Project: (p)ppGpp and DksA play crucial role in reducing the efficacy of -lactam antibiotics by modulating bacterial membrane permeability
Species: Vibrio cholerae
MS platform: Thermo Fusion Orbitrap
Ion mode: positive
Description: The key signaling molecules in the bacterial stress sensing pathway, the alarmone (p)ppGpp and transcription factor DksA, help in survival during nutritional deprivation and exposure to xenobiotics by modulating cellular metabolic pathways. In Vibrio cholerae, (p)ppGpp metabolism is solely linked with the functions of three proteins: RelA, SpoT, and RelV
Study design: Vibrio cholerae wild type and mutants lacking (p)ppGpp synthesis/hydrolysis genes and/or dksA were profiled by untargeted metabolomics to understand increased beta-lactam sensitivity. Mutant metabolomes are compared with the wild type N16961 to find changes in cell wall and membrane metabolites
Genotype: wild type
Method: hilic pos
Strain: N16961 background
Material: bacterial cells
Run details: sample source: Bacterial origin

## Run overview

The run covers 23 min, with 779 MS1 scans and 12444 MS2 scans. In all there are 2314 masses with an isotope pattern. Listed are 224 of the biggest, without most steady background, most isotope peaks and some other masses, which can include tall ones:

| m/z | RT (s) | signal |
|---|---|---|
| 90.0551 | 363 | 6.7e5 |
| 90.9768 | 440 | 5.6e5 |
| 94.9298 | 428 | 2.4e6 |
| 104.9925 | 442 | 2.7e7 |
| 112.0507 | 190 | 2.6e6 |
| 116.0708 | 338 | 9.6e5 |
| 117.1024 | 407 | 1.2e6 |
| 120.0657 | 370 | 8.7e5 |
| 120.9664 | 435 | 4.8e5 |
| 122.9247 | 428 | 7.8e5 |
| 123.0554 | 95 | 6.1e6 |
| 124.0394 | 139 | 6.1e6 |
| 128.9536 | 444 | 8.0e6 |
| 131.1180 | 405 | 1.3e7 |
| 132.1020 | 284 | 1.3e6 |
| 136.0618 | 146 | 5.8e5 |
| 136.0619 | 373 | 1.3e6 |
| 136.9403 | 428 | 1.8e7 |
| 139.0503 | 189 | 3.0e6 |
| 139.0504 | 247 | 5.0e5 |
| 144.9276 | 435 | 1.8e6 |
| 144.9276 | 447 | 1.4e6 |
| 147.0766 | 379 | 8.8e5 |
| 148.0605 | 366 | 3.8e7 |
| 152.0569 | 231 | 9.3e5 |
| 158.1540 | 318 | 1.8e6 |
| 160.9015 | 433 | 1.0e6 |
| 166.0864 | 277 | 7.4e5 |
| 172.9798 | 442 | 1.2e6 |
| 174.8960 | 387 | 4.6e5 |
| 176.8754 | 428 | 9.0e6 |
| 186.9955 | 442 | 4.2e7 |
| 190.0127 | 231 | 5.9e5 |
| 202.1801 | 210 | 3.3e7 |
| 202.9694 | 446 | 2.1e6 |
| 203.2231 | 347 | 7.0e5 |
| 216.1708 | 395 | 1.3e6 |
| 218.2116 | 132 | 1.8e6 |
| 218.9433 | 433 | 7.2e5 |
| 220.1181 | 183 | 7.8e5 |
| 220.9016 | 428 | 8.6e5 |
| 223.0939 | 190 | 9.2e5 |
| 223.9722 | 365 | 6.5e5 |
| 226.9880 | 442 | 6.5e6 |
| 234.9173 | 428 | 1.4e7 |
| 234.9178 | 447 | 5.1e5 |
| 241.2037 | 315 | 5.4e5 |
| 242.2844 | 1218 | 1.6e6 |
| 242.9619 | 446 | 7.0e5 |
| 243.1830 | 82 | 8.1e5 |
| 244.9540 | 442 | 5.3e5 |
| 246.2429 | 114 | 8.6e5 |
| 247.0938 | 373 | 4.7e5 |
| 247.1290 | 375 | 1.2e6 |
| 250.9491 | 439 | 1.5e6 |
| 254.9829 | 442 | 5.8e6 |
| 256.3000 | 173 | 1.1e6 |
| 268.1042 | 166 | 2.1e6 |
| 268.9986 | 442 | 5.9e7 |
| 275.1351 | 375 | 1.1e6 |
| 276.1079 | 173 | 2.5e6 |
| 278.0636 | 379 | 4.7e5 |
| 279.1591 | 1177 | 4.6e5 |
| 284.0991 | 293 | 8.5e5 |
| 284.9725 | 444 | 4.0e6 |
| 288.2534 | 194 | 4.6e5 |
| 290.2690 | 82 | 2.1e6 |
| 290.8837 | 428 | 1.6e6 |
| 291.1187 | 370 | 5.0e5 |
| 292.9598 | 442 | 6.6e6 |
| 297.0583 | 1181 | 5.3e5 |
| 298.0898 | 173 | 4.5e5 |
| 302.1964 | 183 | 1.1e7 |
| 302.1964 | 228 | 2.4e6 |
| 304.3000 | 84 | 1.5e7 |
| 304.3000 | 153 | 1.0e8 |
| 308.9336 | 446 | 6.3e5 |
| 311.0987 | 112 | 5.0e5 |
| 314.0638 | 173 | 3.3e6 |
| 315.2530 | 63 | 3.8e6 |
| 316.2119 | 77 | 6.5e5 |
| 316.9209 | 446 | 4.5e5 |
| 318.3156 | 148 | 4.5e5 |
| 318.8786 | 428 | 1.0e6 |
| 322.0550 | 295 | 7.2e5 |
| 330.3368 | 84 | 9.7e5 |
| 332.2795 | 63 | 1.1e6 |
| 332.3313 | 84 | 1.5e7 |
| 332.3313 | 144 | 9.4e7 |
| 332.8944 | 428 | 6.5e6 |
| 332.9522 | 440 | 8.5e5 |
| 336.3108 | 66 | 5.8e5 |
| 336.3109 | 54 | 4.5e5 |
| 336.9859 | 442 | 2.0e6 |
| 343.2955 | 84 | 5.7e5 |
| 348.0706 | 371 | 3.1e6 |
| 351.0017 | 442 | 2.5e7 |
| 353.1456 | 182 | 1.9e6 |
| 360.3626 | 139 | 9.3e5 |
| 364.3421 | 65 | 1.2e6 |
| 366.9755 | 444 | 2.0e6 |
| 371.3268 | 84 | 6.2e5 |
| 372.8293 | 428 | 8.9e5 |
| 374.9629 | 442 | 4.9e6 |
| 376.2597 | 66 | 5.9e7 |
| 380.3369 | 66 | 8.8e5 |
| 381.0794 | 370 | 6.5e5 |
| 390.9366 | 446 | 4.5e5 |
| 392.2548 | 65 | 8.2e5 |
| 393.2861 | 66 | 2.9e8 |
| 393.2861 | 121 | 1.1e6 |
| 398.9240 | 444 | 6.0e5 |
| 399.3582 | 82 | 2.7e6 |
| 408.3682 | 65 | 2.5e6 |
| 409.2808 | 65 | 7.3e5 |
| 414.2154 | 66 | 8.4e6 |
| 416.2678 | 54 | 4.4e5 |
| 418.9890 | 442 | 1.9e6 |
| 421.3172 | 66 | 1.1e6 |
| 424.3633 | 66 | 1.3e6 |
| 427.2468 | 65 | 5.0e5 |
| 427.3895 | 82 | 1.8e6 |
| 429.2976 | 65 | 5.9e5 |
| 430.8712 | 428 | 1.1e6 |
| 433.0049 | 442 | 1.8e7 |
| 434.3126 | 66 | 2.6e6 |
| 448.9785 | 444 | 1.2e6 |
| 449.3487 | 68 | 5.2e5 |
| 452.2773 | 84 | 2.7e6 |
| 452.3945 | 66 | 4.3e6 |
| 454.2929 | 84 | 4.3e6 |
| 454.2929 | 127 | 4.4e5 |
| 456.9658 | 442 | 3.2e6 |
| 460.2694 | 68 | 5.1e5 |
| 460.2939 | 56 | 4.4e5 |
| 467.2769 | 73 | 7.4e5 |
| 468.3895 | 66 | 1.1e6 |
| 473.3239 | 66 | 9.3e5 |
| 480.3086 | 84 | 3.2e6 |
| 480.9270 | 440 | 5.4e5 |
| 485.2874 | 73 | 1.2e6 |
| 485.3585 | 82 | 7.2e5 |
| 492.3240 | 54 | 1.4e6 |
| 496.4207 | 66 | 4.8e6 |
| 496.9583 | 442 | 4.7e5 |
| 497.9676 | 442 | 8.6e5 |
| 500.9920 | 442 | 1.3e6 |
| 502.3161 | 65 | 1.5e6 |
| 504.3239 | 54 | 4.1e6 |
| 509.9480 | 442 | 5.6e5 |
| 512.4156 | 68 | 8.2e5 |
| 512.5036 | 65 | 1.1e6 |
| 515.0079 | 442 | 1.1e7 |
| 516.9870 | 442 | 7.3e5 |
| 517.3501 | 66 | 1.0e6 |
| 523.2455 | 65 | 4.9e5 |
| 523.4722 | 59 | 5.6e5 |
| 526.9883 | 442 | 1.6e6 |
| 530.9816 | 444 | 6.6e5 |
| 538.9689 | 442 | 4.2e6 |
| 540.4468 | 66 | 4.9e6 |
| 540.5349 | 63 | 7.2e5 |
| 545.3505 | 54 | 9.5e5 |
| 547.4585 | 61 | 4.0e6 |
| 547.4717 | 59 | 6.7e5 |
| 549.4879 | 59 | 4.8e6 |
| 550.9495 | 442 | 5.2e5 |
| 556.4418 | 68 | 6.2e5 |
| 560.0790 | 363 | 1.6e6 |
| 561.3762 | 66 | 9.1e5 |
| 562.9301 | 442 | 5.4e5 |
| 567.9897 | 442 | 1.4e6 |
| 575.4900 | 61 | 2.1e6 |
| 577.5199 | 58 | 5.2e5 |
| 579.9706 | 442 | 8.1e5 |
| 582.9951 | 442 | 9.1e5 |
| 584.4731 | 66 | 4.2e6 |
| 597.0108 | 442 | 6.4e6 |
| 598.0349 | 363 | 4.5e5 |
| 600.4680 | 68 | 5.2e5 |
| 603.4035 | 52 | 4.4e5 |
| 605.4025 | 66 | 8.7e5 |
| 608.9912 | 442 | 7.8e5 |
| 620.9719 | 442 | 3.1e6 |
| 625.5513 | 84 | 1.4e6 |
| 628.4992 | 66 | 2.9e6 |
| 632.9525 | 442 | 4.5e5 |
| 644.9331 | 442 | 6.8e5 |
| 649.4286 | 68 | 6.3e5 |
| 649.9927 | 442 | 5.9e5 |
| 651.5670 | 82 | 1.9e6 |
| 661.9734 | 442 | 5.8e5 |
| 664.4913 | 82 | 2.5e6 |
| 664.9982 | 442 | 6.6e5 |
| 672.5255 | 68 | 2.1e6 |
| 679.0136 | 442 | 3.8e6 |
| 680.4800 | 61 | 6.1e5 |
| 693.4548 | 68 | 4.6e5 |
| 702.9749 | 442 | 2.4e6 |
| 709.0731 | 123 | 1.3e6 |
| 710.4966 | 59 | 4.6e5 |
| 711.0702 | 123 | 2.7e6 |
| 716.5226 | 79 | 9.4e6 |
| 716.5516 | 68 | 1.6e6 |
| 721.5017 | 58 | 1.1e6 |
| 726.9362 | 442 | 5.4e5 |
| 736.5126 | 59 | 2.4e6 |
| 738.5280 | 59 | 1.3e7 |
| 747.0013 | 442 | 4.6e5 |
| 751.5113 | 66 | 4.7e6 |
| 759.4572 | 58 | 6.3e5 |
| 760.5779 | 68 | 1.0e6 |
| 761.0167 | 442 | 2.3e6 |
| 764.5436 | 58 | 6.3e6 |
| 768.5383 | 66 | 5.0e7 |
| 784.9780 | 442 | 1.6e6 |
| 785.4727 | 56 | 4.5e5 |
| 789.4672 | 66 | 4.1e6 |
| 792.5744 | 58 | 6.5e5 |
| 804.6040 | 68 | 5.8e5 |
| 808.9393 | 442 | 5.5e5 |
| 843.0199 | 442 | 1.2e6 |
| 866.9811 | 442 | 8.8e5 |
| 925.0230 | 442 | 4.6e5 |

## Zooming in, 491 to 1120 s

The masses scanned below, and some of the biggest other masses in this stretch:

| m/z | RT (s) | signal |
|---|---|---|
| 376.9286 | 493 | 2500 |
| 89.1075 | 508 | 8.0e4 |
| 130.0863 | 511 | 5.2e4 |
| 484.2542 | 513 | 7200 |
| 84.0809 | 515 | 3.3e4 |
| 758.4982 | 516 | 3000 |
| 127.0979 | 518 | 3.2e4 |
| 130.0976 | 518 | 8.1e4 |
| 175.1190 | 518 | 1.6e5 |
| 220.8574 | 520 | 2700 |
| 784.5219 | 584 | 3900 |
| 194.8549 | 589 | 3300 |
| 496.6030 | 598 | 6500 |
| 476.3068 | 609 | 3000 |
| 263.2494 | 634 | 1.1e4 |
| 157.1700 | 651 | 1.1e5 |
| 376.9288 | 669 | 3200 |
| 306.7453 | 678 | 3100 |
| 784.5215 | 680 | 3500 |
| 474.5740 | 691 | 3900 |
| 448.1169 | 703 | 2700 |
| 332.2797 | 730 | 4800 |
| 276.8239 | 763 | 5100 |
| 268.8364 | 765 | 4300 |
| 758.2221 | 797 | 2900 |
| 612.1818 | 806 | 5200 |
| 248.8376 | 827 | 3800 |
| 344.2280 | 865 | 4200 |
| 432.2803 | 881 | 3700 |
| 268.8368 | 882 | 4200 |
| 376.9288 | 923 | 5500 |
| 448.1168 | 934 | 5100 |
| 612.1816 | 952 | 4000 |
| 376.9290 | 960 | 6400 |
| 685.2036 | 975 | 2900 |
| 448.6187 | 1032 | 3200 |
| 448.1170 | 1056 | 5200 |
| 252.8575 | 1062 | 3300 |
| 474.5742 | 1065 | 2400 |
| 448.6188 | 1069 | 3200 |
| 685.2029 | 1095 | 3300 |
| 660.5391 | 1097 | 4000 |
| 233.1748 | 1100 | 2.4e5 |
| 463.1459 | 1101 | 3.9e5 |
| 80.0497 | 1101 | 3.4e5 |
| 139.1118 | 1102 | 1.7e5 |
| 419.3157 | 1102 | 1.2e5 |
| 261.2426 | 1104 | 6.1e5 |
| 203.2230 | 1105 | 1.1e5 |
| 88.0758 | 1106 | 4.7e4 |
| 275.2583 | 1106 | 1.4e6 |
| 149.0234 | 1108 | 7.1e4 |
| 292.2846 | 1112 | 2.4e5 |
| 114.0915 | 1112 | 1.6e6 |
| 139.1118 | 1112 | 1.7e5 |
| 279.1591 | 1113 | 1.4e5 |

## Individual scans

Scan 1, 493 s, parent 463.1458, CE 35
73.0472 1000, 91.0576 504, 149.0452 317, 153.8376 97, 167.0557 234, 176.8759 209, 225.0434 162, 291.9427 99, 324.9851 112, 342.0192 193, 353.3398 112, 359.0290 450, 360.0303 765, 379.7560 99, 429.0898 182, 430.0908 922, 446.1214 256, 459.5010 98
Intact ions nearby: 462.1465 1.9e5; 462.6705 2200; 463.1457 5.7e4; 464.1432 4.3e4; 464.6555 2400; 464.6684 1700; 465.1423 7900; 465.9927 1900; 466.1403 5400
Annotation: Likely siloxane background ion.

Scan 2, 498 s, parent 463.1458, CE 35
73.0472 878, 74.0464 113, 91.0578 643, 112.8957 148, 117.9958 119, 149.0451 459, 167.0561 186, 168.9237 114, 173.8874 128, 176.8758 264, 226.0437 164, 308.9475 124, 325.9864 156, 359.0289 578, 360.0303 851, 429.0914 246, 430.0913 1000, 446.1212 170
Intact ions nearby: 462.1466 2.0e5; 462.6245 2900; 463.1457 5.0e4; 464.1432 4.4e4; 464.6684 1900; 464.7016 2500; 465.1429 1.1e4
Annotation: Likely siloxane background ion.

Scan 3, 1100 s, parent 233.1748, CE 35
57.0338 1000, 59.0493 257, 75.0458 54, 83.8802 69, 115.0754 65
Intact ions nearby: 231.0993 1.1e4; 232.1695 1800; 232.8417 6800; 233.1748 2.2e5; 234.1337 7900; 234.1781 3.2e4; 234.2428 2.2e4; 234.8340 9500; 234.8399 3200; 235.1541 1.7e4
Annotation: Ion C12H25O4+, likely [M+H]+ of C12H24O4; structure open.
Annotated peaks:
  57.0338 C3H5O+ (C9H20O3 lost)
  59.0493 C3H7O+ (C9H18O3 lost)
  115.0754 C6H11O2+ (C6H14O2 lost)

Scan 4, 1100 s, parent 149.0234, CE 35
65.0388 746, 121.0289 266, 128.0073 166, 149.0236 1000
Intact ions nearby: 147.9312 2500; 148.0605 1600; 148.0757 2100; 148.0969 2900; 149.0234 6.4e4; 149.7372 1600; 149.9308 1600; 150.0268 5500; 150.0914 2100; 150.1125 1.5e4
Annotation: Ion formula C8H5O3+; adduct and structure open. Possibly formed in the source.
Annotated peaks:
  65.0388 C5H5+ (C3O3 lost)
  121.0289 C7H5O2+ (CO lost)
  149.0236 C8H5O3+ (precursor)

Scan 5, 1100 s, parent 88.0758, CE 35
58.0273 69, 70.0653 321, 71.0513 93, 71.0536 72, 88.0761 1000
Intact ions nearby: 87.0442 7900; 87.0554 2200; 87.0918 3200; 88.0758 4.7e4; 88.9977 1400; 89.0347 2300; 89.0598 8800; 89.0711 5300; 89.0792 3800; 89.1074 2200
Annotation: Ion formula C4H10NO+; adduct and structure open.
Possible structures for C4H9NO [M+H]+ (probability):
  1-amino-2-methylcyclopropan-1-ol, CC1CC1(N)O: 0.28
  1-amino-2-methylprop-1-en-1-ol, CC(C)=C(N)O: 0.07
  2-methylazetidin-2-ol, CC1(O)CCN1: 0.07
  not listed: 0.58
Annotated peaks:
  70.0653 C4H8N+ (H2O lost)
  88.0761 C4H10NO+ (precursor)

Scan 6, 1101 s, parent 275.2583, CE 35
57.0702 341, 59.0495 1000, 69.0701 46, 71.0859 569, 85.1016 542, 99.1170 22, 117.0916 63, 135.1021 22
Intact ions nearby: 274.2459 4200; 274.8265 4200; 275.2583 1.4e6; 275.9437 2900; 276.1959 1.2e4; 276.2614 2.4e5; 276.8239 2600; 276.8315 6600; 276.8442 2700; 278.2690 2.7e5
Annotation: Ion C16H35O3+, likely [M+H]+ of C16H34O3; structure open.
Possible structures for C16H34O3 [M+H]+ (probability):
  1-(1-decoxypropan-2-yloxy)propan-2-ol, CCCCCCCCCCOCC(C)OCC(C)O: 0.11
  CC(C)CCCC(C)CCOCC(C)OCC(C)O (in silico): 0.08
  not listed: 0.81
Annotated peaks:
  57.0702 C4H9+
  59.0495 C3H7O+
  69.0701 C5H9+
  71.0859 C5H11+
  85.1016 C6H13+ (C10H22O3 lost)
  117.0916 C6H13O2+ (C10H22O lost)

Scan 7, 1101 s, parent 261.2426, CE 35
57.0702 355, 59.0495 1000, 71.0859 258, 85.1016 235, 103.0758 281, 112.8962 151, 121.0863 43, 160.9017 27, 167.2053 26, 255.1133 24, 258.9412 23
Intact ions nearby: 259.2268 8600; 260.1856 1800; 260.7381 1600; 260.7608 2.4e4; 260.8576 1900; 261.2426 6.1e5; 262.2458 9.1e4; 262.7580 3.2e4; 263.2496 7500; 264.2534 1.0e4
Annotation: Ion C15H33O3+, likely [M+H]+ of C15H32O3; structure open. Class: Organooxygen compounds.
Possible structures for C15H32O3 [M+H]+ (probability):
  1-[2-(2-methoxyethoxy)ethoxy]decane, CCCCCCCCCCOCCOCCOC: 0.45
  not listed: 0.55
Annotated peaks:
  57.0702 C4H9+
  59.0495 C3H7O+
  71.0859 C5H11+ (C10H22O3 lost)
  85.1016 C6H13+ (C9H20O3 lost)
  103.0758 C5H11O2+ (C10H22O lost)
  121.0863 C5H13O3+ (C10H20 lost)

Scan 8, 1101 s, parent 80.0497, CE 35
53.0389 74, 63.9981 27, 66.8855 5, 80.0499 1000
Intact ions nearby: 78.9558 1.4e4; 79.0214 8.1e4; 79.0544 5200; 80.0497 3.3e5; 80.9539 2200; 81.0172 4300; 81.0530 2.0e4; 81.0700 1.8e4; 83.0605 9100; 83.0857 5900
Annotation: Ion formula C5H6N+; adduct and structure open.
Annotated peaks:
  53.0389 C4H5+ (HCN lost)
  80.0499 C5H6N+ (precursor)

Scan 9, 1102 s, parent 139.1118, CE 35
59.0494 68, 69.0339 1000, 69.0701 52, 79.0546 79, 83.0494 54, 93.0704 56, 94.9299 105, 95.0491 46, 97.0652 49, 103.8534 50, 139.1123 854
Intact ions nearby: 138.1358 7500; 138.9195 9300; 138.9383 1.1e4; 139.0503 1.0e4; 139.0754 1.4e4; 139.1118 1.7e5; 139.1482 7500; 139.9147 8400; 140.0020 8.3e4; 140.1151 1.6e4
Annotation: Ion formula C9H15O+; adduct and structure open.
Annotated peaks:
  59.0494 C3H7O+ (C6H8 lost)
  69.0339 C4H5O+ (C5H10 lost)
  69.0701 C5H9+ (C4H6O lost)
  79.0546 C6H7+ (C3H8O lost)
  83.0494 C5H7O+ (C4H8 lost)
  93.0704 C7H9+ (C2H6O lost)
  95.0491 C6H7O+ (C3H8 lost)
  97.0652 C6H9O+ (C3H6 lost)
  139.1123 C9H15O+ (precursor)

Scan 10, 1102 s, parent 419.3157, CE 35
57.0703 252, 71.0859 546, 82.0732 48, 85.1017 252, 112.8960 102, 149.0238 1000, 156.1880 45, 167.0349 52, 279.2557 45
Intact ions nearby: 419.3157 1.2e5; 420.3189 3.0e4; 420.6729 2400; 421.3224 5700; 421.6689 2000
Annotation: Ion C26H43O4+; neutral C26H42O4, RDBE 6; structure open.
Annotated peaks:
  57.0703 C4H9+
  71.0859 C5H11+
  85.1017 C6H13+
  149.0238 C8H5O3+
  167.0349 C8H7O4+

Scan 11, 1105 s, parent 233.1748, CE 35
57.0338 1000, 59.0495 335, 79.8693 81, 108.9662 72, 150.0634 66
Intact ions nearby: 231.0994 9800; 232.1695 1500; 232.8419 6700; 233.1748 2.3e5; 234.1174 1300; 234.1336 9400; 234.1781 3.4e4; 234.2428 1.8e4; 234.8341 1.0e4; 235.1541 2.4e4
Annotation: Ion formula C12H25O4+; adduct and structure open.
Possible structures (probability):
  CC=COC(C)COCC(C)OCC(C)O as [M+H]+ (in silico): 0.07
  CC=COCC(C)OCC(C)OCC(C)O as [M+H]+: 0.05
  Tetrapropylene glycol, CC(O)COC(C)COC(C)COC(C)CO as [M+H-H2O]+: 0.05
  3-[3-(3-prop-2-enoxypropoxy)propoxy]propan-1-ol, C=CCOCCCOCCCOCCCO as [M+H]+: 0.04
  not listed: 0.79
Annotated peaks:
  57.0338 C3H5O+ (C9H20O3 lost)
  59.0495 C3H7O+ (C9H18O3 lost)

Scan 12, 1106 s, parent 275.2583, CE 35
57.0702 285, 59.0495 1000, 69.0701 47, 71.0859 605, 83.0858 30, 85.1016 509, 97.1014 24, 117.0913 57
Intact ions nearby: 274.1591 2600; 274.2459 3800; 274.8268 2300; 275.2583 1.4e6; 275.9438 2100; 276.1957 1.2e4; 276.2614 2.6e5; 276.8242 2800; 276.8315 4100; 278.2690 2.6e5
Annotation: Ion C16H35O3+, likely [M+H]+ of C16H34O3; structure open.
Possible structures for C16H34O3 [M+H]+ (probability):
  1-(1-decoxypropan-2-yloxy)propan-2-ol, CCCCCCCCCCOCC(C)OCC(C)O: 0.11
  CC(C)CCCC(C)CCOCC(C)OCC(C)O (in silico): 0.08
  not listed: 0.81
Annotated peaks:
  57.0702 C4H9+
  59.0495 C3H7O+
  69.0701 C5H9+
  71.0859 C5H11+
  85.1016 C6H13+ (C10H22O3 lost)
  117.0913 C6H13O2+ (C10H22O lost)

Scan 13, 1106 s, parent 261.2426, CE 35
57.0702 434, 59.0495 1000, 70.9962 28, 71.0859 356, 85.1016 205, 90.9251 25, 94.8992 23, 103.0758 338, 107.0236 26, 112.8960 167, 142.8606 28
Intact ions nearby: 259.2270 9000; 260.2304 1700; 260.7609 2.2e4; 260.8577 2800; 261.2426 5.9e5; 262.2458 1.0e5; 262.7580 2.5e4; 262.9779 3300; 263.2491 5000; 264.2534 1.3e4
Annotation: Ion C15H33O3+, likely [M+H]+ of C15H32O3; structure open. Class: Organooxygen compounds.
Possible structures for C15H32O3 [M+H]+ (probability):
  1-[2-(2-methoxyethoxy)ethoxy]decane, CCCCCCCCCCOCCOCCOC: 0.45
  not listed: 0.55
Annotated peaks:
  57.0702 C4H9+
  59.0495 C3H7O+
  71.0859 C5H11+ (C10H22O3 lost)
  85.1016 C6H13+ (C9H20O3 lost)
  103.0758 C5H11O2+ (C10H22O lost)

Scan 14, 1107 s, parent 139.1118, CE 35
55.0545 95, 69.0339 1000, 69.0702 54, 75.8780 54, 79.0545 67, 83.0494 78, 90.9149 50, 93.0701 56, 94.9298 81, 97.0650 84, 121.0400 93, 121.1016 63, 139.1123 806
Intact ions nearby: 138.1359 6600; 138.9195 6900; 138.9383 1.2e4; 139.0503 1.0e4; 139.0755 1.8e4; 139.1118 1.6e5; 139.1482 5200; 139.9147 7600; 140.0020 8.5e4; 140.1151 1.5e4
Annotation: [M+H]+ of C9H14O. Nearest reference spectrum Isophorone, CC1=CC(=O)CC(C)(C)C1; the fit is partial, so an isomer is as likely. Compound class: Organic oxygen compounds / Organooxygen compounds.
Annotated peaks:
  55.0545 C4H7+ (C5H8O lost)
  69.0339 C4H5O+ (C5H10 lost)
  79.0545 C6H7+ (C3H8O lost)
  83.0494 C5H7O+ (C4H8 lost)
  93.0701 C7H9+ (C2H6O lost)
  97.0650 C6H9O+ (C3H6 lost)
  121.1016 C9H13+ (H2O lost)
  139.1123 C9H15O+ (precursor)

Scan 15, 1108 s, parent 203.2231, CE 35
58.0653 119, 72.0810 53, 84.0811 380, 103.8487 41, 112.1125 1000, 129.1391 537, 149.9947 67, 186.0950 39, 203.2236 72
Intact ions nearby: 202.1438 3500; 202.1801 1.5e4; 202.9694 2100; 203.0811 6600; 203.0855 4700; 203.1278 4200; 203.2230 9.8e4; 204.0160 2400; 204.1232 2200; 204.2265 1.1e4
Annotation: [M+H]+, C10H26N4, NCCCNCCCCNCCCN, Spermine [level 2] Isomers are not excluded. Class: Organic nitrogen compounds / Organonitrogen compounds.
Annotated peaks:
  58.0653 C3H8N+ (C7H19N3 lost)
  72.0810 C4H10N+ (C6H17N3 lost)
  84.0811 C5H10N+
  129.1391 C7H17N2+ (C3H10N2 lost)
  203.2236 C10H27N4+ (precursor)

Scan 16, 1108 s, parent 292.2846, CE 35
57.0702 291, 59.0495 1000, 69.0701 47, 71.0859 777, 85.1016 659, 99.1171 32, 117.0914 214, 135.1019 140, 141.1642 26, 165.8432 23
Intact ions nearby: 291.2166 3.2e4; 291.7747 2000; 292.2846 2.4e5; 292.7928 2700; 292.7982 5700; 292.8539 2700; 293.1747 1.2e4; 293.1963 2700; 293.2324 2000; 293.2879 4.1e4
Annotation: Ion C16H38NO3+, likely [M+NH4]+ of C16H34O3; structure open.
Annotated peaks:
  57.0702 C4H9+
  59.0495 C3H7O+
  69.0701 C5H9+
  71.0859 C5H11+
  85.1016 C6H13+
  117.0914 C6H13O2+
  135.1019 C6H15O3+ (C10H23N lost)

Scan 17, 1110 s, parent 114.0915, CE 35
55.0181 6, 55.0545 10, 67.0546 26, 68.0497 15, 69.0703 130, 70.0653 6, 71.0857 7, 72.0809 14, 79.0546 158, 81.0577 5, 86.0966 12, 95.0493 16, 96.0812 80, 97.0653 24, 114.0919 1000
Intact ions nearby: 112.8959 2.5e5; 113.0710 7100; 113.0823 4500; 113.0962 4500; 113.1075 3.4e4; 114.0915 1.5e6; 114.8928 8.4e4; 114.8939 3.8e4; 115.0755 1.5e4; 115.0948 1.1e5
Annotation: Ion formula C6H12NO+; adduct and structure open.
Annotated peaks:
  55.0545 C4H7+ (C2H5NO lost)
  67.0546 C5H7+ (CH5NO lost)
  68.0497 C4H6N+ (C2H6O lost)
  69.0703 C5H9+ (CH3NO lost)
  71.0857 C5H11+ (HNCO lost)
  72.0809 C4H10N+ (C2H2O lost)
  79.0546 C6H7+ (H2O + NH3 lost)
  86.0966 C5H12N+ (CO lost)
  96.0812 C6H10N+ (H2O lost)
  97.0653 C6H9O+ (NH3 lost)
  114.0919 C6H12NO+ (precursor)

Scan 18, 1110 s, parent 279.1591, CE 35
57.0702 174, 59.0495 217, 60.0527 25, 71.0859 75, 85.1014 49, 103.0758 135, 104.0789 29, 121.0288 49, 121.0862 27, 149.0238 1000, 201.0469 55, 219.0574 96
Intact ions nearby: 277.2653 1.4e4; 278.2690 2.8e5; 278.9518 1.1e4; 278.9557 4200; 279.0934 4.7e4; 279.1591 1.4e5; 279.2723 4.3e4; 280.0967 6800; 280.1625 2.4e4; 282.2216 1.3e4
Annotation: Level 4: C16H22O4 | [M+H]+.
Annotated peaks:
  57.0702 C4H9+
  59.0495 C3H7O+
  71.0859 C5H11+
  85.1014 C6H13+ (C10H10O4 lost)
  103.0758 C5H11O2+ (C11H12O2 lost)
  121.0288 C7H5O2+ (C9H18O2 lost)
  149.0238 C8H5O3+ (C8H18O lost)

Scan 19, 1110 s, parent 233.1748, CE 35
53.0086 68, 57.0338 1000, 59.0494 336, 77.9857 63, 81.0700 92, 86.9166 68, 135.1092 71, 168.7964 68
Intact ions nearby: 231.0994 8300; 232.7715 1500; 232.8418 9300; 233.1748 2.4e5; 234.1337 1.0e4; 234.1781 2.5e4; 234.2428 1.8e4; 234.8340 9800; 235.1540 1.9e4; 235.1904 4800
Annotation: Ion formula C12H25O4+; adduct and structure open.
Possible structures (probability):
  C=CCOCC(C)OCC(C)OCC(C)O as [M+H]+: 0.05
  Tetrapropylene glycol, CC(O)COC(C)COC(C)COC(C)CO as [M+H-H2O]+: 0.05
  not listed: 0.90
Annotated peaks:
  57.0338 C3H5O+ (C9H20O3 lost)
  59.0494 C3H7O+ (C9H18O3 lost)
  81.0700 C6H9+

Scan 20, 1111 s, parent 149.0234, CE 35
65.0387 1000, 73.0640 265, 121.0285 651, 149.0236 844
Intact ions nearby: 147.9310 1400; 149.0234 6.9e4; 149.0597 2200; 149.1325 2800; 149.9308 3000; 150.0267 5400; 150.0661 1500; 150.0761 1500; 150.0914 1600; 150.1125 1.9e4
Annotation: Ion formula C8H5O3+; adduct and structure open. Possibly formed in the source.
Annotated peaks:
  65.0387 C5H5+ (C3O3 lost)
  121.0285 C7H5O2+ (CO lost)
  149.0236 C8H5O3+ (precursor)

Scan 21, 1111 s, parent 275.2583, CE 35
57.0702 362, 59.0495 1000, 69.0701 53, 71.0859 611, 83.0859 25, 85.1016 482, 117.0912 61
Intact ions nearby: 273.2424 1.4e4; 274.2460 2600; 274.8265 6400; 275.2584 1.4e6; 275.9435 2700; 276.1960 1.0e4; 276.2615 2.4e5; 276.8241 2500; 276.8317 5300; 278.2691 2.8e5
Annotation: Ion C16H35O3+, likely [M+H]+ of C16H34O3; structure open.
Possible structures for C16H34O3 [M+H]+ (probability):
  1-(1-decoxypropan-2-yloxy)propan-2-ol, CCCCCCCCCCOCC(C)OCC(C)O: 0.11
  CC(C)CCCC(C)CCOCC(C)OCC(C)O (in silico): 0.08
  not listed: 0.81
Annotated peaks:
  57.0702 C4H9+
  59.0495 C3H7O+
  69.0701 C5H9+
  71.0859 C5H11+
  85.1016 C6H13+ (C10H22O3 lost)
  117.0912 C6H13O2+ (C10H22O lost)

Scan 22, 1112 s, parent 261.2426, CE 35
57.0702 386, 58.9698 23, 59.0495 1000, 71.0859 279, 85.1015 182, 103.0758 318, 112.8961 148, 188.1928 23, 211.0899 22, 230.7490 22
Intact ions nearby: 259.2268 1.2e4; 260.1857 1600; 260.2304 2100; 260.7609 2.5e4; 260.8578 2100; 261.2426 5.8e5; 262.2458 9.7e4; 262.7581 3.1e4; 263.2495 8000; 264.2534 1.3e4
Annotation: Ion C15H33O3+, likely [M+H]+ of C15H32O3; structure open. Class: Organooxygen compounds.
Possible structures for C15H32O3 [M+H]+ (probability):
  1-[2-(2-methoxyethoxy)ethoxy]decane, CCCCCCCCCCOCCOCCOC: 0.45
  not listed: 0.55
Annotated peaks:
  57.0702 C4H9+
  59.0495 C3H7O+
  71.0859 C5H11+ (C10H22O3 lost)
  85.1015 C6H13+ (C9H20O3 lost)
  103.0758 C5H11O2+ (C10H22O lost)

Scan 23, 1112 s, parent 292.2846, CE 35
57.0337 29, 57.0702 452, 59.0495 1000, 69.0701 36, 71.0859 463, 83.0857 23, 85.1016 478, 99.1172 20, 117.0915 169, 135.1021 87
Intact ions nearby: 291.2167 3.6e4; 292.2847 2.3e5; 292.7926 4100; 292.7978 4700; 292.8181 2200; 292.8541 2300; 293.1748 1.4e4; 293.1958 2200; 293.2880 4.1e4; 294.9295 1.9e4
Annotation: Ion C16H38NO3+, likely [M+NH4]+ of C16H34O3; structure open.
Annotated peaks:
  57.0702 C4H9+
  59.0495 C3H7O+
  71.0859 C5H11+
  85.1016 C6H13+
  117.0915 C6H13O2+
  135.1021 C6H15O3+ (C10H23N lost)

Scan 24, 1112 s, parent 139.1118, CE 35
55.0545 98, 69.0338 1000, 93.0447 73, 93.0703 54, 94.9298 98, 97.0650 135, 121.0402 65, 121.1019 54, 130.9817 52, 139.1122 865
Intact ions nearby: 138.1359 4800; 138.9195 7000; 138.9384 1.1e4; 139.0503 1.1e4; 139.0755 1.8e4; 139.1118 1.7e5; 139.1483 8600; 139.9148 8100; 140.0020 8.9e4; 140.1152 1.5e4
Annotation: Level 3: C9H14O | [M+H]+ | Isophorone or isomer | CC1=CC(=O)CC(C)(C)C1. (Organic oxygen compounds > Organooxygen compounds).
Annotated peaks:
  55.0545 C4H7+ (C5H8O lost)
  69.0338 C4H5O+ (C5H10 lost)
  93.0703 C7H9+ (C2H6O lost)
  97.0650 C6H9O+ (C3H6 lost)
  121.1019 C9H13+ (H2O lost)
  139.1122 C9H15O+ (precursor)

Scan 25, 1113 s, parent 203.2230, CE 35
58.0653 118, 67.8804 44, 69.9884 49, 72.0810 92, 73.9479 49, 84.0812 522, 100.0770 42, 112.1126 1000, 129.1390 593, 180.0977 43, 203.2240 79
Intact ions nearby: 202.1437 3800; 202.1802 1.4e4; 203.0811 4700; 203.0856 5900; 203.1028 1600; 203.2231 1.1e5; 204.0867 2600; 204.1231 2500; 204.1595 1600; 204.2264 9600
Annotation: [M+H]+ of Spermine (C10H26N4); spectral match. NCCCNCCCCNCCCN.
Annotated peaks:
  58.0653 C3H8N+ (C7H19N3 lost)
  72.0810 C4H10N+ (C6H17N3 lost)
  84.0812 C5H10N+
  129.1390 C7H17N2+ (C3H10N2 lost)
  203.2240 C10H27N4+ (precursor)

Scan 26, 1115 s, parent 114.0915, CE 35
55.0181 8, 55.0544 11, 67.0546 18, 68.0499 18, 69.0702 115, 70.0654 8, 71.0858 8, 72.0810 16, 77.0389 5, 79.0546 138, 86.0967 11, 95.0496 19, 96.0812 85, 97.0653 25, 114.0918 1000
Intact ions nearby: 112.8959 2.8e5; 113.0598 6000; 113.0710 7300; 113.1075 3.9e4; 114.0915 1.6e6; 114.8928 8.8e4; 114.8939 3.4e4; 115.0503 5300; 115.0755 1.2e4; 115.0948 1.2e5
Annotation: Ion formula C6H12NO+; adduct and structure open.
Annotated peaks:
  55.0181 C3H3O+ (C3H9N lost)
  55.0544 C4H7+ (C2H5NO lost)
  67.0546 C5H7+ (CH5NO lost)
  68.0499 C4H6N+ (C2H6O lost)
  69.0702 C5H9+ (CH3NO lost)
  70.0654 C4H8N+ (C2H4O lost)
  71.0858 C5H11+ (HNCO lost)
  72.0810 C4H10N+ (C2H2O lost)
  79.0546 C6H7+ (H2O + NH3 lost)
  86.0967 C5H12N+ (CO lost)
  96.0812 C6H10N+ (H2O lost)
  97.0653 C6H9O+ (NH3 lost)
  114.0918 C6H12NO+ (precursor)

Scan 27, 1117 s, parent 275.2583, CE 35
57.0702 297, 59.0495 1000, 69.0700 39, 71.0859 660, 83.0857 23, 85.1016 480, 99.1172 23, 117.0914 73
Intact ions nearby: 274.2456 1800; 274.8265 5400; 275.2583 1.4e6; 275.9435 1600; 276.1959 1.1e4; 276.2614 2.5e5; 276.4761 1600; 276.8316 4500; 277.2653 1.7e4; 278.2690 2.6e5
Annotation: Ion C16H35O3+, likely [M+H]+ of C16H34O3; structure open.
Possible structures for C16H34O3 [M+H]+ (probability):
  1-(1-decoxypropan-2-yloxy)propan-2-ol, CCCCCCCCCCOCC(C)OCC(C)O: 0.11
  CC(C)CCCC(C)CCOCC(C)OCC(C)O (in silico): 0.08
  not listed: 0.81
Annotated peaks:
  57.0702 C4H9+
  59.0495 C3H7O+
  71.0859 C5H11+
  85.1016 C6H13+ (C10H22O3 lost)
  117.0914 C6H13O2+ (C10H22O lost)

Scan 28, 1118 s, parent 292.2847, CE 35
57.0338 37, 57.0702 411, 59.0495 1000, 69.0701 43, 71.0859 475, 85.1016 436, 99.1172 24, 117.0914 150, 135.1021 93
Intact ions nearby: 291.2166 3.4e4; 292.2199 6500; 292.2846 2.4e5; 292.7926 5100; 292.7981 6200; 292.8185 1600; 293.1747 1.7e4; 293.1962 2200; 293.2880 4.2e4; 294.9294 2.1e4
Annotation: Ion C16H38NO3+, likely [M+NH4]+ of C16H34O3; structure open.
Annotated peaks:
  57.0702 C4H9+
  59.0495 C3H7O+
  69.0701 C5H9+
  71.0859 C5H11+
  85.1016 C6H13+
  117.0914 C6H13O2+
  135.1021 C6H15O3+ (C10H23N lost)

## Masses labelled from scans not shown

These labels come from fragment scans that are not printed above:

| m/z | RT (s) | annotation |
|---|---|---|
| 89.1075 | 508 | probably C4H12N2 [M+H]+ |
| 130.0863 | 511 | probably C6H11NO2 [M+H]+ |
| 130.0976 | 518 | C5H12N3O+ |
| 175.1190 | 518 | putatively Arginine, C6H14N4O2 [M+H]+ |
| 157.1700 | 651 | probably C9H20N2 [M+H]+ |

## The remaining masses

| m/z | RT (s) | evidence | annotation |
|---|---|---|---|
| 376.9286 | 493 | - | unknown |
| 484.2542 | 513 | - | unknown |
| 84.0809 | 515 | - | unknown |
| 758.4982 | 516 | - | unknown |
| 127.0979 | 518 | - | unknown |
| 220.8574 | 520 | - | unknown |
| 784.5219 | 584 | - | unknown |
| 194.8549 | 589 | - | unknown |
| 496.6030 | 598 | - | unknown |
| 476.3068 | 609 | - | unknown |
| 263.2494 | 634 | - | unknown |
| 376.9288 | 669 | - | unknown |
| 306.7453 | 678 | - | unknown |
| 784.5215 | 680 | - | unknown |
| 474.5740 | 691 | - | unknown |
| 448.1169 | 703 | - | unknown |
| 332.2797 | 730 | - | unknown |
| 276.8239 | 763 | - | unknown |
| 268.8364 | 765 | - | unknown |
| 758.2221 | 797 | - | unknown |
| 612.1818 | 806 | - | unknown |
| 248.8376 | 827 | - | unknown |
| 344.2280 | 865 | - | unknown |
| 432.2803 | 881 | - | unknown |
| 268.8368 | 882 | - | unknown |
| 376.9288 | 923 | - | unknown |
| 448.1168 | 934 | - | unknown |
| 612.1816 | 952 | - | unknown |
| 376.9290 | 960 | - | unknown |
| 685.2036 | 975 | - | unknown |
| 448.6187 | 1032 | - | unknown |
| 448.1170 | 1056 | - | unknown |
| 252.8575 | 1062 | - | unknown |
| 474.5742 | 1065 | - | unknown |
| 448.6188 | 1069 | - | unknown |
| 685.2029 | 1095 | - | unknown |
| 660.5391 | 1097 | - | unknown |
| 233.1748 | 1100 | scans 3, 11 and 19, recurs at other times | probably C12H24O4 [M+H]+ (perhaps background, or a peak's tail) |
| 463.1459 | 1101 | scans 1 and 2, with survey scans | probably an isotope peak of 462.1469 |
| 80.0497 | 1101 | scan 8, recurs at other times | C5H6N+ (perhaps background, or a peak's tail) |
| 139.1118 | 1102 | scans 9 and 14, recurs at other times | tentatively Isophorone or an isomer, C9H14O [M+H]+ (perhaps background, or a peak's tail) |
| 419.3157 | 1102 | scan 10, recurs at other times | C26H43O4+ (perhaps background, or a peak's tail) |
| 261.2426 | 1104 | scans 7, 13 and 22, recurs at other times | probably C15H32O3 [M+H]+ (perhaps background, or a peak's tail) |
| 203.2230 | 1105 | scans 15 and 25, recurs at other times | putatively Spermine, C10H26N4 [M+H]+ (perhaps background, or a peak's tail) |
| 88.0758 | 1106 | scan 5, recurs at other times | C4H10NO+ (perhaps background, or a peak's tail) |
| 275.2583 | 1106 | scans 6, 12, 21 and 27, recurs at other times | probably C16H34O3 [M+H]+ (perhaps background, or a peak's tail) |
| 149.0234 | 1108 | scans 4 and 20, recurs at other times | C8H5O3+ (perhaps background, or a peak's tail) |
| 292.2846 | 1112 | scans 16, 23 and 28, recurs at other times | probably C16H34O3 [M+NH4]+ (perhaps background, or a peak's tail) |
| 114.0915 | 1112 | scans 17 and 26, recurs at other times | C6H12NO+ (perhaps background, or a peak's tail) |
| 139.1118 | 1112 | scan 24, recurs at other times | tentatively Isophorone or an isomer, C9H14O [M+H]+ (perhaps background, or a peak's tail) |
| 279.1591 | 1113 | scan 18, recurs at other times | probably C16H22O4 [M+H]+ (perhaps background, or a peak's tail) |